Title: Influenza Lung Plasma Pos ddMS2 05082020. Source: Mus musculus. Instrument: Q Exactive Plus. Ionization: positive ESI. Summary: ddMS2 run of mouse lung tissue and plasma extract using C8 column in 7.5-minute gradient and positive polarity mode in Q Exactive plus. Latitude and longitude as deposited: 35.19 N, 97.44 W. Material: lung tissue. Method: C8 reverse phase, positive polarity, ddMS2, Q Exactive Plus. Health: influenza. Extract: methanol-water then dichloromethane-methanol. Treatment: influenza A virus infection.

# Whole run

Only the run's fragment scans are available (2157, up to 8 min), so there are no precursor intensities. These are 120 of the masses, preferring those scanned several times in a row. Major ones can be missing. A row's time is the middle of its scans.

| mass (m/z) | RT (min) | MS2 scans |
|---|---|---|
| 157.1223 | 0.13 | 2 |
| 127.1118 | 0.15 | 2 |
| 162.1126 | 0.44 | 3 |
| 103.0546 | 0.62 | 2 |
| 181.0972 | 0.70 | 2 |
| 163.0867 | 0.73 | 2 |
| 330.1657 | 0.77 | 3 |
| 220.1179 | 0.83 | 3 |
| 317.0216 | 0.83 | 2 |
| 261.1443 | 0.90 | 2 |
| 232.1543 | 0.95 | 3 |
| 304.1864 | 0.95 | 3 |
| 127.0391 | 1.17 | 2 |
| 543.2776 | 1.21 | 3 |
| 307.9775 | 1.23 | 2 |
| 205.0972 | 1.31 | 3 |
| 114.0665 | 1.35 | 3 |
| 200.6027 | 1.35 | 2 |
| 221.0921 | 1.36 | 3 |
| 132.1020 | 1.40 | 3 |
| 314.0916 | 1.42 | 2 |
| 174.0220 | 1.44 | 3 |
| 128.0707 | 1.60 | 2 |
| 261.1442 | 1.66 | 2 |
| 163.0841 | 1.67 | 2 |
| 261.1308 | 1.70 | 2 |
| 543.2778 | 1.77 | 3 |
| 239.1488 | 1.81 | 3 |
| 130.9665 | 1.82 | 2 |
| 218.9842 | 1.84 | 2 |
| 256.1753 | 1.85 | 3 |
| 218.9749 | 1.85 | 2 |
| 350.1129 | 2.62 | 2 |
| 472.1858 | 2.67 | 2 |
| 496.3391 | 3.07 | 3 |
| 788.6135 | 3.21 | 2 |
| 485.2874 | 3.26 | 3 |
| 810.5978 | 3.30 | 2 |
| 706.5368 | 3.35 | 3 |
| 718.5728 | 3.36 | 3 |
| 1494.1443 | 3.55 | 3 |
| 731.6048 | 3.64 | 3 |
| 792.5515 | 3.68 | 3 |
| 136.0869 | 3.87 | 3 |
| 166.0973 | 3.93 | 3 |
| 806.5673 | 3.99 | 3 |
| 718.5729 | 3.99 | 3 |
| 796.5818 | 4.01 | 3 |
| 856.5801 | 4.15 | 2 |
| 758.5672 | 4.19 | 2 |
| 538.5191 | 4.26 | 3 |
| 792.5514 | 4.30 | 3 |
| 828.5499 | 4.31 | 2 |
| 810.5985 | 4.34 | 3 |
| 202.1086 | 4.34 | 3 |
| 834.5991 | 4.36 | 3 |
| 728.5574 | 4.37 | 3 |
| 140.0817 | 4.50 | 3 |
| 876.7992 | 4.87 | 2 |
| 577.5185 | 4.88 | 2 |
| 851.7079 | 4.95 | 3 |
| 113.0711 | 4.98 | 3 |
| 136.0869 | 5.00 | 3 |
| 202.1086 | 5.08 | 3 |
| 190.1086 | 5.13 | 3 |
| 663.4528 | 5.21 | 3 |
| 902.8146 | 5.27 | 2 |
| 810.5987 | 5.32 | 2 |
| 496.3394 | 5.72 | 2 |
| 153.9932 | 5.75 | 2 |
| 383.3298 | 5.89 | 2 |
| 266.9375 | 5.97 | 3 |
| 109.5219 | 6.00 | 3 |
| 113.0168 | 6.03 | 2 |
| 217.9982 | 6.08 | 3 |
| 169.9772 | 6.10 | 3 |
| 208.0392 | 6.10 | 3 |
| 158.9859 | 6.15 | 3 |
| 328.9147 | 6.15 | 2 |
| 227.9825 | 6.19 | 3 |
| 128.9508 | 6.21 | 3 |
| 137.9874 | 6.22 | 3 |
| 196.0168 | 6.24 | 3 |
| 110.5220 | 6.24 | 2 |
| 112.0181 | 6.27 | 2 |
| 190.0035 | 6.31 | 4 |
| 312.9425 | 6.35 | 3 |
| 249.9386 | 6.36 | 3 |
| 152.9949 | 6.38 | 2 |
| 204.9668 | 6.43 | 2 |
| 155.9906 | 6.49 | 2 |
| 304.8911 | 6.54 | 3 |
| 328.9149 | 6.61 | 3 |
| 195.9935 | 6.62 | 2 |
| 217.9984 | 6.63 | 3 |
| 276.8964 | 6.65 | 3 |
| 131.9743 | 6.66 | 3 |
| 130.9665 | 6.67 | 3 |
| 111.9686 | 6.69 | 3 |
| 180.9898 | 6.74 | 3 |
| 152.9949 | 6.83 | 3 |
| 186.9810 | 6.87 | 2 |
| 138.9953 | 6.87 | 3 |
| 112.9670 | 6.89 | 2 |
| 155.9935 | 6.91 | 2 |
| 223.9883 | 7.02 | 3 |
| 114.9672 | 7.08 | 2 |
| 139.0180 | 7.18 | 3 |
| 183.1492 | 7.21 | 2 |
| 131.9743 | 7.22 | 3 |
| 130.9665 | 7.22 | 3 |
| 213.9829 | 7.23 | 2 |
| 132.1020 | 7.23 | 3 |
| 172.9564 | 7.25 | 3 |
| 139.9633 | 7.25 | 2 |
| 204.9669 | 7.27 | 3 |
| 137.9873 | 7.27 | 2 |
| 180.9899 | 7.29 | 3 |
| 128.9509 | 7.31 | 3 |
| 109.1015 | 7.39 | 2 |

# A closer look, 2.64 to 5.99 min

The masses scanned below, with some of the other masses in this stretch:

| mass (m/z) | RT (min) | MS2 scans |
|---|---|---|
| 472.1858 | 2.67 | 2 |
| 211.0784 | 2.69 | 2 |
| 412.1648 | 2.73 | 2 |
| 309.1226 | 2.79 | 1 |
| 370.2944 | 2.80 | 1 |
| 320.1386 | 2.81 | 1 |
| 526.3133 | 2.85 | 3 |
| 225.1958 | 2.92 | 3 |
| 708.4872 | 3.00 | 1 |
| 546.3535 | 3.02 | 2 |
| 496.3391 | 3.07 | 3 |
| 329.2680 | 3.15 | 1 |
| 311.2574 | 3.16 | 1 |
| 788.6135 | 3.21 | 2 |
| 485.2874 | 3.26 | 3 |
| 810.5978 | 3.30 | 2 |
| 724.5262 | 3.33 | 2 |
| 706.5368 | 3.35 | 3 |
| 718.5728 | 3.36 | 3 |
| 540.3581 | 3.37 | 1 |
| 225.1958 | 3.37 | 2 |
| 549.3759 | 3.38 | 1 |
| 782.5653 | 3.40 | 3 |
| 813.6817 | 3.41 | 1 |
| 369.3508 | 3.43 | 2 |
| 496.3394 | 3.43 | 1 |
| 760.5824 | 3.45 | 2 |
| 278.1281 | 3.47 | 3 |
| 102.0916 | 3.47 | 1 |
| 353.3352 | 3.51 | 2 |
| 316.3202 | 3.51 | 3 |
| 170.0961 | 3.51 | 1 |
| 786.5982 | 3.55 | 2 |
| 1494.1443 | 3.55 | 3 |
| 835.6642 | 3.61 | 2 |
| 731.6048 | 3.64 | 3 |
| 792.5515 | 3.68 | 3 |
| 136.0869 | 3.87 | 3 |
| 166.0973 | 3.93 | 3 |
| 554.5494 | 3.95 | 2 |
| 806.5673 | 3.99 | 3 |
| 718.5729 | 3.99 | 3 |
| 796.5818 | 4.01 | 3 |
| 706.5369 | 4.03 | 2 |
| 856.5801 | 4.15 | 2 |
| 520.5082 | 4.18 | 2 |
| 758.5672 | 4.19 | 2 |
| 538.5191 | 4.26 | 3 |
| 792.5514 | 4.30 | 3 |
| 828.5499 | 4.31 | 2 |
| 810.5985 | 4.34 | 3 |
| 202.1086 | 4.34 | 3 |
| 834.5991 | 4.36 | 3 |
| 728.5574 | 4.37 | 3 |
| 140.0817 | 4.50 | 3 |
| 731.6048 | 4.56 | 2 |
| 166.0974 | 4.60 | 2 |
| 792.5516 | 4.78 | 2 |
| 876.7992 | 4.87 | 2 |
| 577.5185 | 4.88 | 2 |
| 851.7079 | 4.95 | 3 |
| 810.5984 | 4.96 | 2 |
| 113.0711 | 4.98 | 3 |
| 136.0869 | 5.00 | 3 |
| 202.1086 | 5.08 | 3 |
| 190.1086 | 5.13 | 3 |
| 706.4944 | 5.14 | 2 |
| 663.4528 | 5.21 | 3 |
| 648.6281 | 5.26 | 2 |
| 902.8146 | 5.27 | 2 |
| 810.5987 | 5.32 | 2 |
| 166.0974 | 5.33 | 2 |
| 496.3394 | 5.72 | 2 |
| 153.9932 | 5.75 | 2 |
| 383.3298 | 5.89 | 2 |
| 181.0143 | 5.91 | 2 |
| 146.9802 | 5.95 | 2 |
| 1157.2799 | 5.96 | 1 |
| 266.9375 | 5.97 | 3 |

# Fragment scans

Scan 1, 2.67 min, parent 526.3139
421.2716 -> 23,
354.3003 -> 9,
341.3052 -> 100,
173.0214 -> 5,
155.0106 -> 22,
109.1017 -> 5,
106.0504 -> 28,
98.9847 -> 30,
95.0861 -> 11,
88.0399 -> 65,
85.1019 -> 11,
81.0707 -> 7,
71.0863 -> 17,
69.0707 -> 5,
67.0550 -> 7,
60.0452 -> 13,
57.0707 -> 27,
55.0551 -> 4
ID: [M+H]+ of LPS 18:0, C24H48NO9P.

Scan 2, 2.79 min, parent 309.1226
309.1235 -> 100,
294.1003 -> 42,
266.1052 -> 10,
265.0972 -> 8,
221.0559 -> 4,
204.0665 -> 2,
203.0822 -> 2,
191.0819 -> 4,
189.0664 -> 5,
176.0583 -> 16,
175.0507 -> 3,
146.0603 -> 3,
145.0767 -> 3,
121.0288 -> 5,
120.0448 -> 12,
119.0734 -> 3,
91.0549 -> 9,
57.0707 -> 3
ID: Peaks explained: 265.0972 C16H13N2O2+, 189.0664 C10H9N2O2+, 120.0448 C7H6NO+, 91.0549 C7H7+. Best ion formula, uncertain: C18H17N2O3+.

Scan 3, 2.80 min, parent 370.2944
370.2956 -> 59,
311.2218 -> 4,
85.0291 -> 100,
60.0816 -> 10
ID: Fragment formulas: 311.2218 C18H31O4+, 85.0291 C4H5O2+, 60.0816 C3H10N+. Lipid: CAR 14:1 (C21H39NO4, [M+H]+).

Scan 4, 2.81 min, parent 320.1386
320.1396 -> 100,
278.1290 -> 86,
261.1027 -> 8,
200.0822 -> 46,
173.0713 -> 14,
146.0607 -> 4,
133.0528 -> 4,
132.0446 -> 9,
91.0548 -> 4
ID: Peaks explained: 278.1290 C17H16N3O+, 261.1027 C17H13N2O+, 200.0822 C11H10N3O+, 173.0713 C10H9N2O+, 132.0446 C8H6NO+, 91.0548 C7H7+. C19H18N3O2+; most likely C19H17N3O2 as [M+H]+. No structure assigned.
Structure candidates for C19H17N3O2 [M+H]+, most likely first: 0.19 N-[3-benzyl-5-(4-hydroxyphenyl)pyrazin-2-yl]acetamide, CC(=O)Nc1ncc(-c2ccc(O)cc2)nc1Cc1ccccc1 (in silico) | 0.04 [4-(5-amino-6-benzylpyrazin-2-yl)phenyl] acetate, CC(=O)Oc1ccc(-c2cnc(N)c(Cc3ccccc3)n2)cc1 | 0.77 something else

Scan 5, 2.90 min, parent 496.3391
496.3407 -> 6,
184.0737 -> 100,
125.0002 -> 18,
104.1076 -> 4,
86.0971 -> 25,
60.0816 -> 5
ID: Assigned product ions: 184.0737 C5H15NO4P+, 125.0002 C2H6O4P+, 104.1076 C5H14NO+, 86.0971 C5H12N+, 60.0816 C3H10N+. lysophosphatidylcholine; LPC 16:0; C24H50NO7P; [M+H]+. The spectrum gives chain length, not branching or attachment site.

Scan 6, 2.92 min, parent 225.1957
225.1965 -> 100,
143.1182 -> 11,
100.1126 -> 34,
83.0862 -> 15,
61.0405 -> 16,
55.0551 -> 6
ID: Fragments: 143.1182 C7H15N2O+, 100.1126 C6H14N+, 83.0862 C6H11+, 55.0551 C4H7+. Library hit: Dicyclohexylurea; C13H24N2O; [M+H]+; O=C(NC1CCCCC1)NC1CCCCC1. Regioisomers cannot be ruled out by MS2.

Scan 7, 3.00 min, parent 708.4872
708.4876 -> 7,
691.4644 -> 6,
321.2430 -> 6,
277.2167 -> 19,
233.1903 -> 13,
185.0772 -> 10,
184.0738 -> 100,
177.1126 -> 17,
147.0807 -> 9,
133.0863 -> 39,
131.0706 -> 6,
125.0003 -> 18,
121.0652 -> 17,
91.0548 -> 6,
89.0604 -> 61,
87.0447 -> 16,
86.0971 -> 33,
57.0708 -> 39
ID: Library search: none. No formula scored well. Low-mass fragments fit 121.0652 C8H9O+, 89.0604 C4H9O2+, 87.0447 C4H7O2+, 86.0971 C5H12N+, 57.0708 C4H9+.

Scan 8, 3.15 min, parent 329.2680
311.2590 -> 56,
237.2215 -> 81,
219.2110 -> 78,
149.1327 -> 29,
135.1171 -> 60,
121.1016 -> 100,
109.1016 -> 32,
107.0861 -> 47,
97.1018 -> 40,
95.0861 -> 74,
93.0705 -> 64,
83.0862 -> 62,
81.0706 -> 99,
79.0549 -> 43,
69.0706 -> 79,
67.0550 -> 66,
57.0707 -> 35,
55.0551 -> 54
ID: Tentatively the lipid MG 16:1 (C19H36O4, [M+H]+).

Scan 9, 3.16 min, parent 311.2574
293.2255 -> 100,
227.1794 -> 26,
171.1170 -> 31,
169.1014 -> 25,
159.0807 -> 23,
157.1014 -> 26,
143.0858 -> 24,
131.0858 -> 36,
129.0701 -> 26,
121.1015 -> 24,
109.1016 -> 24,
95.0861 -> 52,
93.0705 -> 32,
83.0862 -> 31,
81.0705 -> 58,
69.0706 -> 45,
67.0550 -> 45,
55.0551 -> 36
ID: Appears at about the same time as scan 8, and the two masses fit one molecule, C19H36O4, as [M+H]+ there and [M+H-H2O]+ here. The ion is then C19H35O3+.

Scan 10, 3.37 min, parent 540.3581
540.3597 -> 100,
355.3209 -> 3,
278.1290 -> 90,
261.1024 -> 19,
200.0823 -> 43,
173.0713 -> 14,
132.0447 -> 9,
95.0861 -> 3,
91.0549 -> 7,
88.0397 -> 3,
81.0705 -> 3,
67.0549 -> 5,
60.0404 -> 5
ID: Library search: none. Tentative formulas, best first: C35H46N3O2+ 0.10. Low-mass fragments fit 91.0549 C7H7+, 67.0549 C5H7+.

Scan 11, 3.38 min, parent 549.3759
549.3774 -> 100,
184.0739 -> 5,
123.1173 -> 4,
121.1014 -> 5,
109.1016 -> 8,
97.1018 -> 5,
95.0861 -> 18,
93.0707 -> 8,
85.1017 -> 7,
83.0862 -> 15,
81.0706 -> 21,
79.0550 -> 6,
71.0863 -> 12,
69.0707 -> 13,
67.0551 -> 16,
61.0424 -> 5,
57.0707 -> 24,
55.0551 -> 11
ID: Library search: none. Tentative formulas, best first: C32H53O7+ 0.26; C36H53O2S+ 0.09. Low-mass fragments fit 95.0861 C7H11+, 83.0862 C6H11+, 81.0706 C6H9+, 67.0551 C5H7+, 57.0707 C4H9+.

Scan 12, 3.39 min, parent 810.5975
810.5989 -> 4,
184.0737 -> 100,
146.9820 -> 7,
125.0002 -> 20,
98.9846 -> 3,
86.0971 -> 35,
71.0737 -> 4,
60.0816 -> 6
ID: Peaks explained: 184.0737 C5H15NO4P+, 125.0002 C2H6O4P+, 86.0971 C5H12N+. C46H85NO8P+; most likely C46H84NO8P as [M+H]+. No structure assigned.

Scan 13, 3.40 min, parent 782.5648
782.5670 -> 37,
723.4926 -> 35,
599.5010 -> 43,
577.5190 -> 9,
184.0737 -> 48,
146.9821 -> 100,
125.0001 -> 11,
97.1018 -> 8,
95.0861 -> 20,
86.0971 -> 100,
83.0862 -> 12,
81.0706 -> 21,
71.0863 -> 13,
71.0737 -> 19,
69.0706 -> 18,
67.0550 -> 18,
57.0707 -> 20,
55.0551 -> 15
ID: Assigned product ions: 146.9821 C2H5NaO4P+, 86.0971 C5H12N+, 81.0706 C6H9+, 57.0707 C4H9+. Best ion formula, uncertain: C42H82NNaO8P+.

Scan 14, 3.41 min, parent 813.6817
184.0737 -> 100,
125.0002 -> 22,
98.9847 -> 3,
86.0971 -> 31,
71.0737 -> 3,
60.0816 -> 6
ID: Fragments are those of a sphingomyelin. Mass fits SM 42:2;O2, C47H93N2O6P, as [M+H]+. Only the total of carbons and double bonds is known.

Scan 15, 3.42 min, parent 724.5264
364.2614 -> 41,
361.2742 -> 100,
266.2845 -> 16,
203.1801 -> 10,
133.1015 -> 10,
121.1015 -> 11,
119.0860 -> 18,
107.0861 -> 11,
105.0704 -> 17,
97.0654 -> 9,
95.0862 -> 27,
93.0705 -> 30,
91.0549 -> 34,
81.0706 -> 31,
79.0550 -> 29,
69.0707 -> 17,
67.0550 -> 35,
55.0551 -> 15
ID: Peaks explained: 364.2614 C18H39NO4P+, 361.2742 C23H37O3+, 67.0550 C5H7+. [M+H]+ of PE O-36:5, C41H74NO7P.

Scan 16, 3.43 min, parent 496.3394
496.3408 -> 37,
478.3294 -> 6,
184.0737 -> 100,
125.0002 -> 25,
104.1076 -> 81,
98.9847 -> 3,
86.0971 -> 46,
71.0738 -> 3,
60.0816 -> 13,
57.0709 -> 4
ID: [M+H]+ of LPC 16:0, C24H50NO7P (rule-based lipid annotation). The spectrum gives chain length, not branching or attachment site.

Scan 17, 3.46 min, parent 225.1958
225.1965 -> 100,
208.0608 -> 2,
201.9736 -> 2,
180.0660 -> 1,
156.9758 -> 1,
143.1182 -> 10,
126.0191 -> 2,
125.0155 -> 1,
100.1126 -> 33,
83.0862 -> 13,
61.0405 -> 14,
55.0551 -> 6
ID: Neutral formula C13H24N2O ([M+H]+); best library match Dicyclohexylurea, SMILES O=C(NC1CCCCC1)NC1CCCCC1.

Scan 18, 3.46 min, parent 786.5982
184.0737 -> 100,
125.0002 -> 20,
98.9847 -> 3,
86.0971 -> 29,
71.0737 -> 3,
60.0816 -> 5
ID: Assigned product ions: 184.0737 C5H15NO4P+, 125.0002 C2H6O4P+, 86.0971 C5H12N+, 60.0816 C3H10N+. phosphatidylcholine; PC 36:2; C44H84NO8P; [M+H]+. Sum composition; the individual chains are not resolved.

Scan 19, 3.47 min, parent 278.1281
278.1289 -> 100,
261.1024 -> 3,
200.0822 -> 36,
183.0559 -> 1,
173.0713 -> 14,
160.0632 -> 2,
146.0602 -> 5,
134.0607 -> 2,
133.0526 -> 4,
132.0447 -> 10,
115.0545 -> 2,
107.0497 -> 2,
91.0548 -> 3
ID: C17H15N3O, [M+H]+: Coelenteramine or an isomer (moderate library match). Nc1ncc(-c2ccc(O)cc2)nc1Cc1ccccc1

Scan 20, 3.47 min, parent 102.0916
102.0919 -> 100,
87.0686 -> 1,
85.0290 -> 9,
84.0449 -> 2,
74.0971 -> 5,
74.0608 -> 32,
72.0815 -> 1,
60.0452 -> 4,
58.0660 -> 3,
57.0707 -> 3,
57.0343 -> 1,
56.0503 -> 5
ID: Composition C5H12NO+; not identified further.

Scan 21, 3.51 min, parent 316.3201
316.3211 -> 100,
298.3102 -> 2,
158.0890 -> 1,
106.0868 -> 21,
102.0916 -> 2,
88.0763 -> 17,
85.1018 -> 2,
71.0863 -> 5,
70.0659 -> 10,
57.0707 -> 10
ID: Composition C19H42NO2+; not identified further.

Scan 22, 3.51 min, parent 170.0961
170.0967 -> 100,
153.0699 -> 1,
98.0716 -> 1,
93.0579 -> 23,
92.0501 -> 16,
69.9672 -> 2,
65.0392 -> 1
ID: Putatively Diphenylamine (C12H11N, [M+H]+): c1ccc(Nc2ccccc2)cc1

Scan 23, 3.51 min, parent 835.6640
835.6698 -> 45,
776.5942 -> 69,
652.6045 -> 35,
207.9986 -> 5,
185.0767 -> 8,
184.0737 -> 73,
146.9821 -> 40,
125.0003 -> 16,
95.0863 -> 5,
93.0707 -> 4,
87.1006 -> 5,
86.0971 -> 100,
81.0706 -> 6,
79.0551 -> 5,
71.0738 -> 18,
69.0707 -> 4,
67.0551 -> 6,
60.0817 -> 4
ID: C47H93N2NaO6P+; most likely C47H93N2O6P as [M+Na]+. No structure assigned. Likely class: Sphingolipids.

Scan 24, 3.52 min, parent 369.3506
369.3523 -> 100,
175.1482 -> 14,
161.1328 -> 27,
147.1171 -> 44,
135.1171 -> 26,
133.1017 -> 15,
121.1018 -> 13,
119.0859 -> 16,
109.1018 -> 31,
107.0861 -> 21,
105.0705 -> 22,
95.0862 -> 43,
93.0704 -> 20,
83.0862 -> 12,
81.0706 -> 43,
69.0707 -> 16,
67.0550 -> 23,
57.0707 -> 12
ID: Composition C27H45+; not identified further. Likely class: Steroids and steroid derivatives.

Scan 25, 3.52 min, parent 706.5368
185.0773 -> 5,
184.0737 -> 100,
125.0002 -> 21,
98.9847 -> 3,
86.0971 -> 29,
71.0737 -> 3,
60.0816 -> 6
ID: phosphatidylcholine; PC 30:0; C38H76NO8P; [M+H]+.

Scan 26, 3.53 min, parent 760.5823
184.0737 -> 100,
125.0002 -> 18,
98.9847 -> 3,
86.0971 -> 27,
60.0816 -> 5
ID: Lipid: PC 34:1 (C42H82NO8P, [M+H]+).

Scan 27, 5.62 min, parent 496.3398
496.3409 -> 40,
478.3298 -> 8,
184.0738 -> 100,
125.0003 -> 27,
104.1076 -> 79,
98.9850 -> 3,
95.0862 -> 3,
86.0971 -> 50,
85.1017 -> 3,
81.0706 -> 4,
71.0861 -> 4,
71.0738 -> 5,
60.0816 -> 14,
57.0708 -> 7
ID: Fragments: 184.0738 C5H15NO4P+, 125.0003 C2H6O4P+, 104.1076 C5H14NO+, 86.0971 C5H12N+. Level 3: LPC 16:0 | C24H50NO7P | [M+H]+. Branching and the place of the chain on the backbone are not determined.

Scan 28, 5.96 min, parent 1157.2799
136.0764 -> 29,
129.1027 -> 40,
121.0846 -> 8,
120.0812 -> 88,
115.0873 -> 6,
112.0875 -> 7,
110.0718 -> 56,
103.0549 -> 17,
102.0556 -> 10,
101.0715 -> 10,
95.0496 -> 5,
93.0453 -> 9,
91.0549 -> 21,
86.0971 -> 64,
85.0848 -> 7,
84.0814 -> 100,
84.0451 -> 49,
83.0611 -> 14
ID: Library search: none. No formula scored well. Low-mass fragments fit 120.0812 C8H10N+, 110.0718 C5H8N3+, 86.0971 C5H12N+, 84.0814 C5H10N+, 84.0451 C4H6NO+.

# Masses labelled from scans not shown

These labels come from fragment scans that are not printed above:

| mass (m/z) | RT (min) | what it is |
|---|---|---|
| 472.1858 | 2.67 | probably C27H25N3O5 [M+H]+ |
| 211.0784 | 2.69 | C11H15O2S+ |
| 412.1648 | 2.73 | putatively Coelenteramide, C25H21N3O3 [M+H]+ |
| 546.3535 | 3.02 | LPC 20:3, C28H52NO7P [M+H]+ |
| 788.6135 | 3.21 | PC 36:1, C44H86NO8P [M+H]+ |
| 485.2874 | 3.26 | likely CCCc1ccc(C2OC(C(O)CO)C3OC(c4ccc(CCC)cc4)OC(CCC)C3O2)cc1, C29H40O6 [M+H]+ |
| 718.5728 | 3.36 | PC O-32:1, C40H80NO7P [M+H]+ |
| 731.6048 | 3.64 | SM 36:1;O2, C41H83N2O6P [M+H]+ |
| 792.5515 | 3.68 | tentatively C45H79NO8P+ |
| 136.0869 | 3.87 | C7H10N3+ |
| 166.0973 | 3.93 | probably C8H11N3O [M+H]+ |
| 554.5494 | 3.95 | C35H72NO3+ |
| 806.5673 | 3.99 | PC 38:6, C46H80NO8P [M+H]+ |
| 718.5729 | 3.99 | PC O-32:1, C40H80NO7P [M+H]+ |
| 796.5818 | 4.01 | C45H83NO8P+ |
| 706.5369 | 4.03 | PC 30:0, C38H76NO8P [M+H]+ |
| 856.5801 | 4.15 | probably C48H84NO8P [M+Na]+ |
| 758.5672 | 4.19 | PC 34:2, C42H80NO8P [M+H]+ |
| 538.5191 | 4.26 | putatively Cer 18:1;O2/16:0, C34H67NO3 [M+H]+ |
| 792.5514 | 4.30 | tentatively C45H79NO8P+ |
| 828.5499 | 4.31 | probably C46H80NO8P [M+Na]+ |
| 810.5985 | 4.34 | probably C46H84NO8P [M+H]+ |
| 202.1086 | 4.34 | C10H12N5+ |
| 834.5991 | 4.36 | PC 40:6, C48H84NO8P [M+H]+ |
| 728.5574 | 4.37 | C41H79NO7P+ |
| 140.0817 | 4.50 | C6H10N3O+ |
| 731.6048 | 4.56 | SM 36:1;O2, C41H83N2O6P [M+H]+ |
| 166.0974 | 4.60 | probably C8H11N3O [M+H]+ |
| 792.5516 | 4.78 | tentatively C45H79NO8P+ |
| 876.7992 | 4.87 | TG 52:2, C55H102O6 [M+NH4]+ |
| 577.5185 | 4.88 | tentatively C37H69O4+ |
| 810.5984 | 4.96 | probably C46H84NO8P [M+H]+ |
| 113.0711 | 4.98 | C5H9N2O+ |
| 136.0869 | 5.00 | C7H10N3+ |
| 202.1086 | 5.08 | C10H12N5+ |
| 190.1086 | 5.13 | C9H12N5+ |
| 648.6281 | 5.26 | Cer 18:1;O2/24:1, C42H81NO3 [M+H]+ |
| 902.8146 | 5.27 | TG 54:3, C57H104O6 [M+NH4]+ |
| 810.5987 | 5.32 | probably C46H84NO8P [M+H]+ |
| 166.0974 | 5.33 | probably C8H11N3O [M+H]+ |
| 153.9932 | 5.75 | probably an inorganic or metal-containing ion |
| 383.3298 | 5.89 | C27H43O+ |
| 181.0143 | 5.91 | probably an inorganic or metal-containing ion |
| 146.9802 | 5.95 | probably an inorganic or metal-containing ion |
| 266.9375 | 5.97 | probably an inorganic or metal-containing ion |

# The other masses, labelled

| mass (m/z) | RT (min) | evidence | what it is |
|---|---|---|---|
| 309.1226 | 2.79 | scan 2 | tentatively C18H17N2O3+ |
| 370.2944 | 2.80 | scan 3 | CAR 14:1, C21H39NO4 [M+H]+ |
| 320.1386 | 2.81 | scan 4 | probably C19H17N3O2 [M+H]+ |
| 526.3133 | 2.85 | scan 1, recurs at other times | LPS 18:0, C24H48NO9P [M+H]+ (perhaps background, or a peak's tail) |
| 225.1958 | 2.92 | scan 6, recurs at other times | putatively Dicyclohexylurea, C13H24N2O [M+H]+, usually a lab contaminant (perhaps background, or a peak's tail) |
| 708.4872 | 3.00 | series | probably a PEG-type polymer or detergent, one of a series 44.026 Da apart in neutral mass |
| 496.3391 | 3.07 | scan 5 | LPC 16:0, C24H50NO7P [M+H]+ |
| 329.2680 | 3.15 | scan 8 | tentatively MG 16:1, C19H36O4 [M+H]+ |
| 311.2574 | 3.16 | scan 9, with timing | probably [M+H-H2O]+ of the molecule that gives 329.2680 (tentatively MG 16:1) |
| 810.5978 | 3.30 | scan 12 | probably C46H84NO8P [M+H]+ |
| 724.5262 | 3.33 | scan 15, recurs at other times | PE O-36:5, C41H74NO7P [M+H]+ (perhaps background, or a peak's tail) |
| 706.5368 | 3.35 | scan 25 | PC 30:0, C38H76NO8P [M+H]+ |
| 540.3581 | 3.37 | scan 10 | no label |
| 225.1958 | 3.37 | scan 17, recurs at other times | putatively Dicyclohexylurea, C13H24N2O [M+H]+, usually a lab contaminant (perhaps background, or a peak's tail) |
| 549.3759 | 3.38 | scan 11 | no label |
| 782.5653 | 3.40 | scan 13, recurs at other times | tentatively C42H82NNaO8P+ (perhaps background, or a peak's tail) |
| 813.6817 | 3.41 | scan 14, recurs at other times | SM 42:2;O2, C47H93N2O6P [M+H]+ (perhaps background, or a peak's tail) |
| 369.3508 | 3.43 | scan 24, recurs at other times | C27H45+ (perhaps background, or a peak's tail) |
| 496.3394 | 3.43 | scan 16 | LPC 16:0, C24H50NO7P [M+H]+ |
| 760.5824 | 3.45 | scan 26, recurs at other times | PC 34:1, C42H82NO8P [M+H]+ (perhaps background, or a peak's tail) |
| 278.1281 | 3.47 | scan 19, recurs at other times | tentatively Coelenteramine or an isomer, C17H15N3O [M+H]+ (perhaps background, or a peak's tail) |
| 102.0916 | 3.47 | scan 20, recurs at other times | C5H12NO+ (perhaps background, or a peak's tail) |
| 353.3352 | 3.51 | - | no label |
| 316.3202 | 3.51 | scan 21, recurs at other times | C19H42NO2+ (perhaps background, or a peak's tail) |
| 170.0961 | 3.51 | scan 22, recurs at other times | putatively Diphenylamine, C12H11N [M+H]+ (perhaps background, or a peak's tail) |
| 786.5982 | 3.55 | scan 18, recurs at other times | PC 36:2, C44H84NO8P [M+H]+ (perhaps background, or a peak's tail) |
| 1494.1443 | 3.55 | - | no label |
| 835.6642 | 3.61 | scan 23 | probably C47H93N2O6P [M+Na]+ |
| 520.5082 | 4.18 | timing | probably [M+H-H2O]+ of the molecule that gives 538.5191 (putatively Cer 18:1;O2/16:0) |
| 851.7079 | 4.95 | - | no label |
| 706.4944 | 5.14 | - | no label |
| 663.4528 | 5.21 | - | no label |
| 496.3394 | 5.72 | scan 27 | LPC 16:0, C24H50NO7P [M+H]+ |
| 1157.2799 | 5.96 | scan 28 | no label |

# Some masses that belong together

- At 3.15 min, 2 masses probably come from one molecule, tentatively MG 16:1 (C19H36O4): 329.2680 [M+H]+ and 311.2574 [M+H-H2O]+.
- At 4.26 min, 2 masses probably come from one molecule, putatively Cer 18:1;O2/16:0 (C34H67NO3): 538.5191 [M+H]+ and 520.5082 [M+H-H2O]+.